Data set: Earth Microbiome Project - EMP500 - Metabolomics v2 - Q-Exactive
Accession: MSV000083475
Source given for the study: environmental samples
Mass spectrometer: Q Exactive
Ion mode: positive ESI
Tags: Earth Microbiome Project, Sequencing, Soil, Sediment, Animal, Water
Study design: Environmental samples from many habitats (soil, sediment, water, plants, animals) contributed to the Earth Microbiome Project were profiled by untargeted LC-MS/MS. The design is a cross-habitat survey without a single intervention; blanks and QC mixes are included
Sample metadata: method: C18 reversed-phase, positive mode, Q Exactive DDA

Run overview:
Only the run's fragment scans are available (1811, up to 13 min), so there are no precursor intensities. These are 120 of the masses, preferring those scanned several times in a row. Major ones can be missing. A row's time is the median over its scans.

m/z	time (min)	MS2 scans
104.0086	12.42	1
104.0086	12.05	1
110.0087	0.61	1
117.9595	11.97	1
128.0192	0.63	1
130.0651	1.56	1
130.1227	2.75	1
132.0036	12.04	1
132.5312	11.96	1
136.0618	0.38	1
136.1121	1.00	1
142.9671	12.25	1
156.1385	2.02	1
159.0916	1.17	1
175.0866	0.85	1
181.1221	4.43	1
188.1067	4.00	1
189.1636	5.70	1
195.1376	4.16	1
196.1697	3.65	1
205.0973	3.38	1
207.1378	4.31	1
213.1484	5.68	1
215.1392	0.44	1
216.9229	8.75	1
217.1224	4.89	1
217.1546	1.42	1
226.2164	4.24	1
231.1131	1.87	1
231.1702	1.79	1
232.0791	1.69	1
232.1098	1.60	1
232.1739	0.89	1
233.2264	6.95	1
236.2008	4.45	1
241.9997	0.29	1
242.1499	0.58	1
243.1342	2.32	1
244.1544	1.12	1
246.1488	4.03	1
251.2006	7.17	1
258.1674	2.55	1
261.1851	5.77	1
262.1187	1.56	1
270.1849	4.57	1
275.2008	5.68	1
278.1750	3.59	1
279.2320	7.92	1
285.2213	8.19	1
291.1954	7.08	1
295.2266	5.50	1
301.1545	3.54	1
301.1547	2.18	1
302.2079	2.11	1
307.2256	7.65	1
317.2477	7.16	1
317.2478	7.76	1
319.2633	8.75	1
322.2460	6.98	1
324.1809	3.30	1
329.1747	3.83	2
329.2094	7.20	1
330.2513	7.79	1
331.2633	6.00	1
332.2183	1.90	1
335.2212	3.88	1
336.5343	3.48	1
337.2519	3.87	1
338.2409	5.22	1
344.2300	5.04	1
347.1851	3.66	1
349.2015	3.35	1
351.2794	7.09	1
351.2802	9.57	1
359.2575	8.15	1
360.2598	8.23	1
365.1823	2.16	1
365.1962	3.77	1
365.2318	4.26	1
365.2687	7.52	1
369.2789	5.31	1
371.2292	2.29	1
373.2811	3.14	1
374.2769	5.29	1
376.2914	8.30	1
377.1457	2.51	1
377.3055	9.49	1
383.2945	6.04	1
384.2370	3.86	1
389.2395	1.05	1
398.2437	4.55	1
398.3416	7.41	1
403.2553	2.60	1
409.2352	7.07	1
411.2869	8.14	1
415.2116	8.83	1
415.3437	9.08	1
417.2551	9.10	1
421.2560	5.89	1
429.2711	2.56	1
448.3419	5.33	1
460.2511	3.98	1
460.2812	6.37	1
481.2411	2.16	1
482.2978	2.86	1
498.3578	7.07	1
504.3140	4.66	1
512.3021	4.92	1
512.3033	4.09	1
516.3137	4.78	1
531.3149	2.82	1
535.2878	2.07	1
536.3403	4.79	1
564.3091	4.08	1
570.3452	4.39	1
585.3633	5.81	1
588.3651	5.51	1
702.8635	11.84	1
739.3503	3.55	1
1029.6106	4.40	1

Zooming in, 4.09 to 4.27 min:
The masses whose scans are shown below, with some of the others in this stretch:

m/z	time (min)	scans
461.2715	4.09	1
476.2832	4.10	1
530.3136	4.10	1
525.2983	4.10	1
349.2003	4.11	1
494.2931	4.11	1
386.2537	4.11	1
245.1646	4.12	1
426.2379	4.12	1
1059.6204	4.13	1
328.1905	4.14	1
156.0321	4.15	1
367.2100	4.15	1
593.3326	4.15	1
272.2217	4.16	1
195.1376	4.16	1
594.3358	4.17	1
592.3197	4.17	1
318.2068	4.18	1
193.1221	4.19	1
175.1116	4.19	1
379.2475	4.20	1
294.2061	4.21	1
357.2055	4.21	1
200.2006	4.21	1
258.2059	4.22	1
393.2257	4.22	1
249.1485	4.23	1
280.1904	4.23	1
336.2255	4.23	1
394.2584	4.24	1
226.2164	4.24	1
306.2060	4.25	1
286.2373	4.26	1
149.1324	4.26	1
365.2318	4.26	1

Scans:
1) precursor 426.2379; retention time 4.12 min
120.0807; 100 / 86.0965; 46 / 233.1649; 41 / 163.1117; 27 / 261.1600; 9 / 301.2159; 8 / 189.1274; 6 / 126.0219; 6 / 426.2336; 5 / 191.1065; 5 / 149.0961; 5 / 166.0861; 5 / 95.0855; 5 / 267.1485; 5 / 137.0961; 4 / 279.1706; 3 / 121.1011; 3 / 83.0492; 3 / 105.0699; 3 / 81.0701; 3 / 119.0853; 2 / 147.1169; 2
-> Ion C24H32N3O4+, likely [M+H]+ of C24H31N3O4; structure open. Likely class: Polypeptides.
Peak assignments: m/z 301.2159 C20H29O2+ | m/z 267.1485 C17H19N2O+ | m/z 261.1600 C15H21N2O2+ | m/z 233.1649 C14H21N2O+ | m/z 191.1065 C12H15O2+ | m/z 189.1274 C13H17O+ | m/z 166.0861 C9H12NO2+ | m/z 163.1117 C11H15O+ | m/z 149.0961 C10H13O+ | m/z 137.0961 C9H13O+ | m/z 120.0807 C8H10N+ | m/z 95.0855 C7H11+ | m/z 86.0965 C5H12N+
Candidates for C24H31N3O4 [M+H]+, with the chance of each: Phe-Leu-Phe, CC(C)CC(NC(=O)C(N)Cc1ccccc1)C(=O)NC(Cc1ccccc1)C(=O)O: 0.25 | Leu-Phe-Phe, CC(C)CC(N)C(=O)NC(Cc1ccccc1)C(=O)NC(Cc1ccccc1)C(=O)O: 0.14 | Phe-Phe-Leu, CC(C)CC(NC(=O)C(Cc1ccccc1)NC(=O)C(N)Cc1ccccc1)C(=O)O: 0.04 | Phe-Ile-Phe, CCC(C)C(NC(=O)C(N)Cc1ccccc1)C(=O)NC(Cc1ccccc1)C(=O)O: 0.03 | something else: 0.54

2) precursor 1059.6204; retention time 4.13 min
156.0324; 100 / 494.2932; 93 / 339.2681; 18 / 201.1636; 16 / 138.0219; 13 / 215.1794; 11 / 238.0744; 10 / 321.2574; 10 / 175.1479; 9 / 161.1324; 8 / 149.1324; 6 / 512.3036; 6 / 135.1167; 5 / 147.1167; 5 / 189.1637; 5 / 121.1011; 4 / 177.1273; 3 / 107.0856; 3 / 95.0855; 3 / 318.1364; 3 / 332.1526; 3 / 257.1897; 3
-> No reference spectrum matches. No confident formula. Fragments with one fitting formula: 161.1324 C12H17+, 149.1324 C11H17+.

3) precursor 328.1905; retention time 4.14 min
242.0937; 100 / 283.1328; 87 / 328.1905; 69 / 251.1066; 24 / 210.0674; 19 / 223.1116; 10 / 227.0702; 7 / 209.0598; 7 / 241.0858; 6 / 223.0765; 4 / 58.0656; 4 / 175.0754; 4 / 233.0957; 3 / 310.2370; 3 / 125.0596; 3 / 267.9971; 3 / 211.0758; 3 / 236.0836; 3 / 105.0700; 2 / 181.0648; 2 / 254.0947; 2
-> Tentative composition C20H26NO3+.
Peak assignments: m/z 328.1905 C20H26NO3+ precursor | m/z 283.1328 C18H19O3+ | m/z 251.1066 C17H15O2+ | m/z 242.0937 C15H14O3+• | m/z 241.0858 C15H13O3+ | m/z 227.0702 C14H11O3+ | m/z 223.1116 C16H15O+ | m/z 210.0674 C14H10O2+• | m/z 58.0656 C3H8N+

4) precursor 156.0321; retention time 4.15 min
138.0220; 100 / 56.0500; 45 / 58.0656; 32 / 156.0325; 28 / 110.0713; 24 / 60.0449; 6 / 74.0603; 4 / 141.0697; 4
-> Level 2: Cysteinolic acid | C3H9NO4S | [M+H]+ | NC(CO)CS(=O)(=O)O. Belongs to Organic acids and derivatives > Organic sulfonic acids and derivatives.
Peak assignments: m/z 156.0325 C3H10NO4S+ precursor | m/z 138.0220 C3H8NO3S+ | m/z 74.0603 C3H8NO+ | m/z 60.0449 C2H6NO+ | m/z 58.0656 C3H8N+ | m/z 56.0500 C3H6N+

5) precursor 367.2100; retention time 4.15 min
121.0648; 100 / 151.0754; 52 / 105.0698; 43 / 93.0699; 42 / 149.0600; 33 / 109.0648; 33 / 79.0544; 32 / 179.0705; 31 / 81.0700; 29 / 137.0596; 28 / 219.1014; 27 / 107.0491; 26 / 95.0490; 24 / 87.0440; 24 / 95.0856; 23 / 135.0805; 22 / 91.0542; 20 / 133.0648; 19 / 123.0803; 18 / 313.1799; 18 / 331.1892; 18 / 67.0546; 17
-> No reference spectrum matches. No confident formula. Neutral losses: 2 H2O to 331.1892. Fragments with one fitting formula: 151.0754 C9H11O2+, 135.0805 C9H11O+, 123.0803 C8H11O+, 121.0648 C8H9O+, 109.0648 C7H9O+, 107.0491 C7H7O+, 105.0698 C8H9+, 95.0856 C7H11+, 95.0490 C6H7O+, 93.0699 C7H9+, 91.0542 C7H7+, 87.0440 C4H7O2+, 81.0700 C6H9+, 79.0544 C6H7+, 67.0546 C5H7+. Possible markers: 91.0542 (benzyl or tropylium).

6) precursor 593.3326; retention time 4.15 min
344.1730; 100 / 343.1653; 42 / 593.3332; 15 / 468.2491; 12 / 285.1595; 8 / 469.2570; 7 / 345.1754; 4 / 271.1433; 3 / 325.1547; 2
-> Ion C33H45N4O6+, likely [M+H]+ of C33H44N4O6; structure open. Likely class: Tetrapyrroles and derivatives.
Peak assignments: m/z 593.3332 C33H45N4O6+ precursor | m/z 468.2491 C26H34N3O5+ | m/z 344.1730 C19H24N2O4+• | m/z 343.1653 C19H23N2O4+ | m/z 285.1595 C17H21N2O2+
Candidates for C33H44N4O6 [M+H]+, with the chance of each: CCC1=C(C)C(Cc2[nH]c(C=C3N=C(CC4NC(=O)C(C)C4CC)C(C)=C3CCC(=O)O)c(CCC(=O)O)c2C)NC1=O (in silico): 0.16 | something else: 0.84

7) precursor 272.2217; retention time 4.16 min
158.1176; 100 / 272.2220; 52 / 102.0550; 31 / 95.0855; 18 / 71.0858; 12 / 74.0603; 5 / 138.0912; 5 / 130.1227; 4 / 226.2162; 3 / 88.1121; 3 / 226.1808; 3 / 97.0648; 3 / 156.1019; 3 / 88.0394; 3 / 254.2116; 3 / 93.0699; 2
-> Ion C15H30NO3+, likely [M+H]+ of C15H29NO3; structure open. Likely class: Carboxylic acids and derivatives.
Peak assignments: m/z 272.2220 C15H30NO3+ precursor | m/z 158.1176 C8H16NO2+ | m/z 138.0912 C8H12NO+ | m/z 102.0550 C4H8NO2+ | m/z 95.0855 C7H11+ | m/z 74.0603 C3H8NO+ | m/z 71.0858 C5H11+

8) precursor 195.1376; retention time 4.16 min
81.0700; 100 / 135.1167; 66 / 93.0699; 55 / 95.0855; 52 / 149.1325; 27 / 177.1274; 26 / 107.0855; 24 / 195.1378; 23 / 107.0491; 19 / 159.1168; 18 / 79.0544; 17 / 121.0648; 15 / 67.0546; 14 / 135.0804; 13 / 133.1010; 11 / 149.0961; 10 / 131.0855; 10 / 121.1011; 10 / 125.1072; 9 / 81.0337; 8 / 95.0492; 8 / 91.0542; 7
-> Ion formula C12H19O2+; adduct and structure open.
Peak assignments: m/z 195.1378 C12H19O2+ precursor | m/z 177.1274 C12H17O+ | m/z 159.1168 C12H15+ | m/z 149.1325 C11H17+ | m/z 149.0961 C10H13O+ | m/z 135.1167 C10H15+ | m/z 135.0804 C9H11O+ | m/z 121.1011 C9H13+ | m/z 121.0648 C8H9O+ | m/z 107.0855 C8H11+ | m/z 107.0491 C7H7O+ | m/z 95.0855 C7H11+ | m/z 95.0492 C6H7O+ | m/z 93.0699 C7H9+ | m/z 91.0542 C7H7+ | m/z 81.0700 C6H9+ | m/z 81.0337 C5H5O+ | m/z 79.0544 C6H7+ | m/z 67.0546 C5H7+

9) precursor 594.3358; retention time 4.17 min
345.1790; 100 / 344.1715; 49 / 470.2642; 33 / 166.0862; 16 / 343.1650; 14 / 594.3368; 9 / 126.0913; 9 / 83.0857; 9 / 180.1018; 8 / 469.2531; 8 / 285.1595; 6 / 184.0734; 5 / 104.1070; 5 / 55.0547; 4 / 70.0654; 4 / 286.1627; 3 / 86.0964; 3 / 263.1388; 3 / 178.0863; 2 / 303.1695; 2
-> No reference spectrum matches. No confident formula. Fragments with one fitting formula: 166.0862 C9H12NO2+, 126.0913 C7H12NO+, 83.0857 C6H11+.

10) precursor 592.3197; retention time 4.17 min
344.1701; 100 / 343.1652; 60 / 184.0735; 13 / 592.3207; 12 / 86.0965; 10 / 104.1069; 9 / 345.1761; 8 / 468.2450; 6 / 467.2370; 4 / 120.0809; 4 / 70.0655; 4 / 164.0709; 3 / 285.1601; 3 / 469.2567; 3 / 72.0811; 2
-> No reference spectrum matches. No confident formula. Fragments with one fitting formula: 104.1069 C5H14NO+, 86.0965 C5H12N+.

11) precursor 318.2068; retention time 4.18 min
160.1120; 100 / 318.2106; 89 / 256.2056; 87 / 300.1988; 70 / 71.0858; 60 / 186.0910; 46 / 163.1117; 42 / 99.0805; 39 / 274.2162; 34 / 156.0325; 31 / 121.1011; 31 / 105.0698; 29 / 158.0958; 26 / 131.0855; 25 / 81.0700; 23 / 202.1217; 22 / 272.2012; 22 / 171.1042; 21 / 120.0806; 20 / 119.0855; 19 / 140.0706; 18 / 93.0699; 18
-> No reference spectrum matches. No confident formula. Neutral losses: CO2 to 274.2162, CH2O2 to 272.2012. Fragments with one fitting formula: 163.1117 C11H15O+, 160.1120 C11H14N+, 140.0706 C7H10NO2+, 121.1011 C9H13+, 120.0806 C8H10N+, 119.0855 C9H11+, 105.0698 C8H9+, 99.0805 C6H11O+, 93.0699 C7H9+, 81.0700 C6H9+, 71.0858 C5H11+. Possible markers: 120.0806 (phenylalanine immonium).

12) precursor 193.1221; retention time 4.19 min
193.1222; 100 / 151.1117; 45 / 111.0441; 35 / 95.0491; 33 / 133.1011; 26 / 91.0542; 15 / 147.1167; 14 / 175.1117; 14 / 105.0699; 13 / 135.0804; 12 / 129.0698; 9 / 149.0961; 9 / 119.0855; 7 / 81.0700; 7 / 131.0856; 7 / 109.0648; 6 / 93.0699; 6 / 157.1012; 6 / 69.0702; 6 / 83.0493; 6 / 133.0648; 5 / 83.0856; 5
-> Ion formula C12H17O2+; adduct and structure open.
Peak assignments: m/z 193.1222 C12H17O2+ precursor | m/z 175.1117 C12H15O+ | m/z 157.1012 C12H13+ | m/z 151.1117 C10H15O+ | m/z 149.0961 C10H13O+ | m/z 147.1167 C11H15+ | m/z 135.0804 C9H11O+ | m/z 133.0648 C9H9O+ | m/z 129.0698 C10H9+ | m/z 119.0855 C9H11+ | m/z 111.0441 C6H7O2+ | m/z 109.0648 C7H9O+ | m/z 105.0699 C8H9+ | m/z 95.0491 C6H7O+ | m/z 93.0699 C7H9+ | m/z 91.0542 C7H7+ | m/z 83.0856 C6H11+ | m/z 83.0493 C5H7O+ | m/z 81.0700 C6H9+ | m/z 69.0702 C5H9+

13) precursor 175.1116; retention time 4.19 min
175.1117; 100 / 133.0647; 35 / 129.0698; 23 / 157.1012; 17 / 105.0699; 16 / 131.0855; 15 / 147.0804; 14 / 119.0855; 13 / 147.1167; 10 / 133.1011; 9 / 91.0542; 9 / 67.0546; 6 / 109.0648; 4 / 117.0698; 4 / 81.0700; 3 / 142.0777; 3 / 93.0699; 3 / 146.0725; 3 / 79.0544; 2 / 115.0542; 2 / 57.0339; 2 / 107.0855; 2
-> Ion formula C12H15O+; adduct and structure open.
Peak assignments: m/z 175.1117 C12H15O+ precursor | m/z 157.1012 C12H13+ | m/z 147.1167 C11H15+ | m/z 147.0804 C10H11O+ | m/z 133.0647 C9H9O+ | m/z 129.0698 C10H9+ | m/z 119.0855 C9H11+ | m/z 117.0698 C9H9+ | m/z 115.0542 C9H7+ | m/z 109.0648 C7H9O+ | m/z 107.0855 C8H11+ | m/z 105.0699 C8H9+ | m/z 93.0699 C7H9+ | m/z 91.0542 C7H7+ | m/z 81.0700 C6H9+ | m/z 79.0544 C6H7+ | m/z 67.0546 C5H7+ | m/z 57.0339 C3H5O+

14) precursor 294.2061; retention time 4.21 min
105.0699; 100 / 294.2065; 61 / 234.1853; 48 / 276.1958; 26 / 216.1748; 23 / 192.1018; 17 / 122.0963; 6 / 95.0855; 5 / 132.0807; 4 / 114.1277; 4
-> Ion formula C17H28NO3+; adduct and structure open.
Peak assignments: m/z 294.2065 C17H28NO3+ precursor | m/z 276.1958 C17H26NO2+ | m/z 234.1853 C15H24NO+ | m/z 216.1748 C15H22N+ | m/z 192.1018 C11H14NO2+ | m/z 122.0963 C8H12N+ | m/z 105.0699 C8H9+ | m/z 95.0855 C7H11+

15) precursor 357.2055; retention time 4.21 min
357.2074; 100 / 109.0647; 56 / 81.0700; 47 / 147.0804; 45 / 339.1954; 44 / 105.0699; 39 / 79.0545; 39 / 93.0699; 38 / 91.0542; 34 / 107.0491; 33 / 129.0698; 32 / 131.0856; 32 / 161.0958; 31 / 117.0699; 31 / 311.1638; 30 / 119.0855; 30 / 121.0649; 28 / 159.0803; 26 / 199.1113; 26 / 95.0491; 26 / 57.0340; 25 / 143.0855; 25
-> Ion formula C22H29O4+; adduct and structure open.
Peak assignments: m/z 357.2074 C22H29O4+ precursor | m/z 339.1954 C22H27O3+ | m/z 311.1638 C20H23O3+ | m/z 199.1113 C14H15O+ | m/z 161.0958 C11H13O+ | m/z 159.0803 C11H11O+ | m/z 147.0804 C10H11O+ | m/z 143.0855 C11H11+ | m/z 129.0698 C10H9+ | m/z 121.0649 C8H9O+ | m/z 119.0855 C9H11+ | m/z 117.0699 C9H9+ | m/z 109.0647 C7H9O+ | m/z 107.0491 C7H7O+ | m/z 105.0699 C8H9+ | m/z 95.0491 C6H7O+ | m/z 93.0699 C7H9+ | m/z 91.0542 C7H7+ | m/z 81.0700 C6H9+ | m/z 79.0545 C6H7+ | m/z 57.0340 C3H5O+

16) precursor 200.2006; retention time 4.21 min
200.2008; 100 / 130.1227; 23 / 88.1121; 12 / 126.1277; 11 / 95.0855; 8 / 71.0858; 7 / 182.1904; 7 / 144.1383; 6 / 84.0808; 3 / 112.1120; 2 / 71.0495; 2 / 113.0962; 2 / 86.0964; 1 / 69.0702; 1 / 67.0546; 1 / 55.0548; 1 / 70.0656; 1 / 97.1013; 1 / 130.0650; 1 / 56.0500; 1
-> Ion C12H26NO+, likely [M+H]+ of C12H25NO; structure open.
Peak assignments: m/z 200.2008 C12H26NO+ precursor | m/z 182.1904 C12H24N+ | m/z 144.1383 C8H18NO+ | m/z 130.1227 C7H16NO+ | m/z 126.1277 C8H16N+ | m/z 113.0962 C7H13O+ | m/z 112.1120 C7H14N+ | m/z 95.0855 C7H11+ | m/z 88.1121 C5H14N+ | m/z 86.0964 C5H12N+ | m/z 84.0808 C5H10N+ | m/z 71.0858 C5H11+ | m/z 71.0495 C4H7O+ | m/z 69.0702 C5H9+ | m/z 67.0546 C5H7+

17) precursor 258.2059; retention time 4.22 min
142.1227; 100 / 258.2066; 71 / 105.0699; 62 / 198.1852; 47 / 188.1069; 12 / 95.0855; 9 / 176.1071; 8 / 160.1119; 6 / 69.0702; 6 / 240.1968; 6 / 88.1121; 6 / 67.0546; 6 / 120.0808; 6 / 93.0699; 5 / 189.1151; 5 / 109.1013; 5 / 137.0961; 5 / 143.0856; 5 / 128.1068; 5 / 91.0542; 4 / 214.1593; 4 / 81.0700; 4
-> Tentative composition C14H28NO3+.
Peak assignments: m/z 258.2066 C14H28NO3+ precursor | m/z 240.1968 C14H26NO2+ | m/z 198.1852 C12H24NO+ | m/z 160.1119 C11H14N+ | m/z 142.1227 C8H16NO+ | m/z 137.0961 C9H13O+ | m/z 128.1068 C7H14NO+ | m/z 120.0808 C8H10N+ | m/z 109.1013 C8H13+ | m/z 105.0699 C8H9+ | m/z 95.0855 C7H11+ | m/z 93.0699 C7H9+ | m/z 91.0542 C7H7+ | m/z 88.1121 C5H14N+ | m/z 69.0702 C5H9+ | m/z 67.0546 C5H7+

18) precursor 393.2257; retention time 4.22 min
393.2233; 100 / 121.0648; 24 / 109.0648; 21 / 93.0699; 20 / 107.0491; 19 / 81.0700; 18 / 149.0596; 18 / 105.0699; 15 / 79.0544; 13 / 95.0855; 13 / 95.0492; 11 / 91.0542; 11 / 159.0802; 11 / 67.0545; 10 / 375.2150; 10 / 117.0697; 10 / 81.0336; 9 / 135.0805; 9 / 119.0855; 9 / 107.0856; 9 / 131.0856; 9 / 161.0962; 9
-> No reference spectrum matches. Formula candidates: C20H34NaO6+ 0.17. Neutral losses: H2O to 375.2150. Fragments with one fitting formula: 135.0805 C9H11O+, 121.0648 C8H9O+, 119.0855 C9H11+, 117.0697 C9H9+, 109.0648 C7H9O+, 107.0856 C8H11+, 107.0491 C7H7O+, 105.0699 C8H9+, 95.0855 C7H11+, 95.0492 C6H7O+, 93.0699 C7H9+, 91.0542 C7H7+, 81.0700 C6H9+, 81.0336 C5H5O+, 79.0544 C6H7+, 67.0545 C5H7+. Possible markers: 91.0542 (benzyl or tropylium).

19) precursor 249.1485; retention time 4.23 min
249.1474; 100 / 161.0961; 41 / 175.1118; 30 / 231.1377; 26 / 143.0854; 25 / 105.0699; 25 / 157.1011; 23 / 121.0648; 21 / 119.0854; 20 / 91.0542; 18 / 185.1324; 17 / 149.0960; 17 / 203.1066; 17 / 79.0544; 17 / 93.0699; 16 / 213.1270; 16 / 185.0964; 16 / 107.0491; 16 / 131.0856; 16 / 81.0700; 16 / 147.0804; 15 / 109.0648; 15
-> Ion formula C15H21O3+; adduct and structure open.
Peak assignments: m/z 249.1474 C15H21O3+ precursor | m/z 231.1377 C15H19O2+ | m/z 213.1270 C15H17O+ | m/z 203.1066 C13H15O2+ | m/z 185.1324 C14H17+ | m/z 185.0964 C13H13O+ | m/z 175.1118 C12H15O+ | m/z 161.0961 C11H13O+ | m/z 157.1011 C12H13+ | m/z 149.0960 C10H13O+ | m/z 147.0804 C10H11O+ | m/z 143.0854 C11H11+ | m/z 121.0648 C8H9O+ | m/z 119.0854 C9H11+ | m/z 109.0648 C7H9O+ | m/z 107.0491 C7H7O+ | m/z 105.0699 C8H9+ | m/z 93.0699 C7H9+ | m/z 91.0542 C7H7+ | m/z 81.0700 C6H9+ | m/z 79.0544 C6H7+

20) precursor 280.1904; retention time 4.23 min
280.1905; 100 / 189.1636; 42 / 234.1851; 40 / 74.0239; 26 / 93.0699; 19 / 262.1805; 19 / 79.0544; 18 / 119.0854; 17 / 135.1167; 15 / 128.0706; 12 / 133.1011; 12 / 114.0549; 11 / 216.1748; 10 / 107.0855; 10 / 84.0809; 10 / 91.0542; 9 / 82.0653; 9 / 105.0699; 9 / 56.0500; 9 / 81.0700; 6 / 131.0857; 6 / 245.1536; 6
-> Ion formula C16H26NO3+; adduct and structure open.
Peak assignments: m/z 280.1905 C16H26NO3+ precursor | m/z 262.1805 C16H24NO2+ | m/z 245.1536 C16H21O2+ | m/z 234.1851 C15H24NO+ | m/z 216.1748 C15H22N+ | m/z 189.1636 C14H21+ | m/z 135.1167 C10H15+ | m/z 128.0706 C6H10NO2+ | m/z 119.0854 C9H11+ | m/z 114.0549 C5H8NO2+ | m/z 107.0855 C8H11+ | m/z 105.0699 C8H9+ | m/z 93.0699 C7H9+ | m/z 91.0542 C7H7+ | m/z 84.0809 C5H10N+ | m/z 82.0653 C5H8N+ | m/z 81.0700 C6H9+ | m/z 79.0544 C6H7+ | m/z 74.0239 C2H4NO2+ | m/z 56.0500 C3H6N+

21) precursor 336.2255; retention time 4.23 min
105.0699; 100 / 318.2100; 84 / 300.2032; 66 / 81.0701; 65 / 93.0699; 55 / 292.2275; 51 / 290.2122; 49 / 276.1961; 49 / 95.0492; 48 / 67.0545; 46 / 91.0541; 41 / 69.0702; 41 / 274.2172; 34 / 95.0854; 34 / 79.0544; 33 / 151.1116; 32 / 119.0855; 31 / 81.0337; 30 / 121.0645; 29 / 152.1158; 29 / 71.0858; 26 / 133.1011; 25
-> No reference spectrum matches. No confident formula. Neutral losses: 2 H2O to 300.2032. Fragments with one fitting formula: 151.1116 C10H15O+, 121.0645 C8H9O+, 119.0855 C9H11+, 105.0699 C8H9+, 95.0854 C7H11+, 95.0492 C6H7O+, 93.0699 C7H9+, 91.0541 C7H7+, 81.0701 C6H9+, 81.0337 C5H5O+, 79.0544 C6H7+, 71.0858 C5H11+, 69.0702 C5H9+, 67.0545 C5H7+. Possible markers: 91.0541 (benzyl or tropylium).

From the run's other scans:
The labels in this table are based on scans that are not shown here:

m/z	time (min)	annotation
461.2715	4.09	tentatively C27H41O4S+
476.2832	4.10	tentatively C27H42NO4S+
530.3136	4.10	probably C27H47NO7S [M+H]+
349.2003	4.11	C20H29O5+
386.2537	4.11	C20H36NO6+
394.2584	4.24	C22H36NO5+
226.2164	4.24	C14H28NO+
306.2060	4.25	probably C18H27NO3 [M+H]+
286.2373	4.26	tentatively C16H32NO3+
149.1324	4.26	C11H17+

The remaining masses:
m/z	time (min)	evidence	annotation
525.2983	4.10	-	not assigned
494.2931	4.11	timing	probably [M+H-2H2O]+ of the molecule that gives 530.3136 (C27H47NO7S)
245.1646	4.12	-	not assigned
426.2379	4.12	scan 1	probably C24H31N3O4 [M+H]+
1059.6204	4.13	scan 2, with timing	probably [2M+H]+ of the molecule that gives 530.3136 (C27H47NO7S)
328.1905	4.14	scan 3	tentatively C20H26NO3+
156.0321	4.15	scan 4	putatively Cysteinolic acid, C3H9NO4S [M+H]+
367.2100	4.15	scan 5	not assigned
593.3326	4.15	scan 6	probably C33H44N4O6 [M+H]+
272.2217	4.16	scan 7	probably C15H29NO3 [M+H]+
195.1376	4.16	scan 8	C12H19O2+
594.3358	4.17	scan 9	not assigned
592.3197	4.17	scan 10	not assigned
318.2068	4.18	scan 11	not assigned
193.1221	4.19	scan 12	C12H17O2+
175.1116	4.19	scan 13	C12H15O+
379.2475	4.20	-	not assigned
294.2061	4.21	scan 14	C17H28NO3+
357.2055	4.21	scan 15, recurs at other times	C22H29O4+ (perhaps background, or a peak's tail)
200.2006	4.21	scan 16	probably C12H25NO [M+H]+
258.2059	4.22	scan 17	tentatively C14H28NO3+
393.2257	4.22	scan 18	not assigned
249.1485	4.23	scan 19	C15H21O3+
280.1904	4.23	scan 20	C16H26NO3+
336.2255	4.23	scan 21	not assigned
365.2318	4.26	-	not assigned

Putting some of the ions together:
- At 4.10 min, 3 masses probably come from one molecule, C27H47NO7S: 530.3136 [M+H]+, 494.2931 [M+H-2H2O]+ and 1059.6204 [2M+H]+.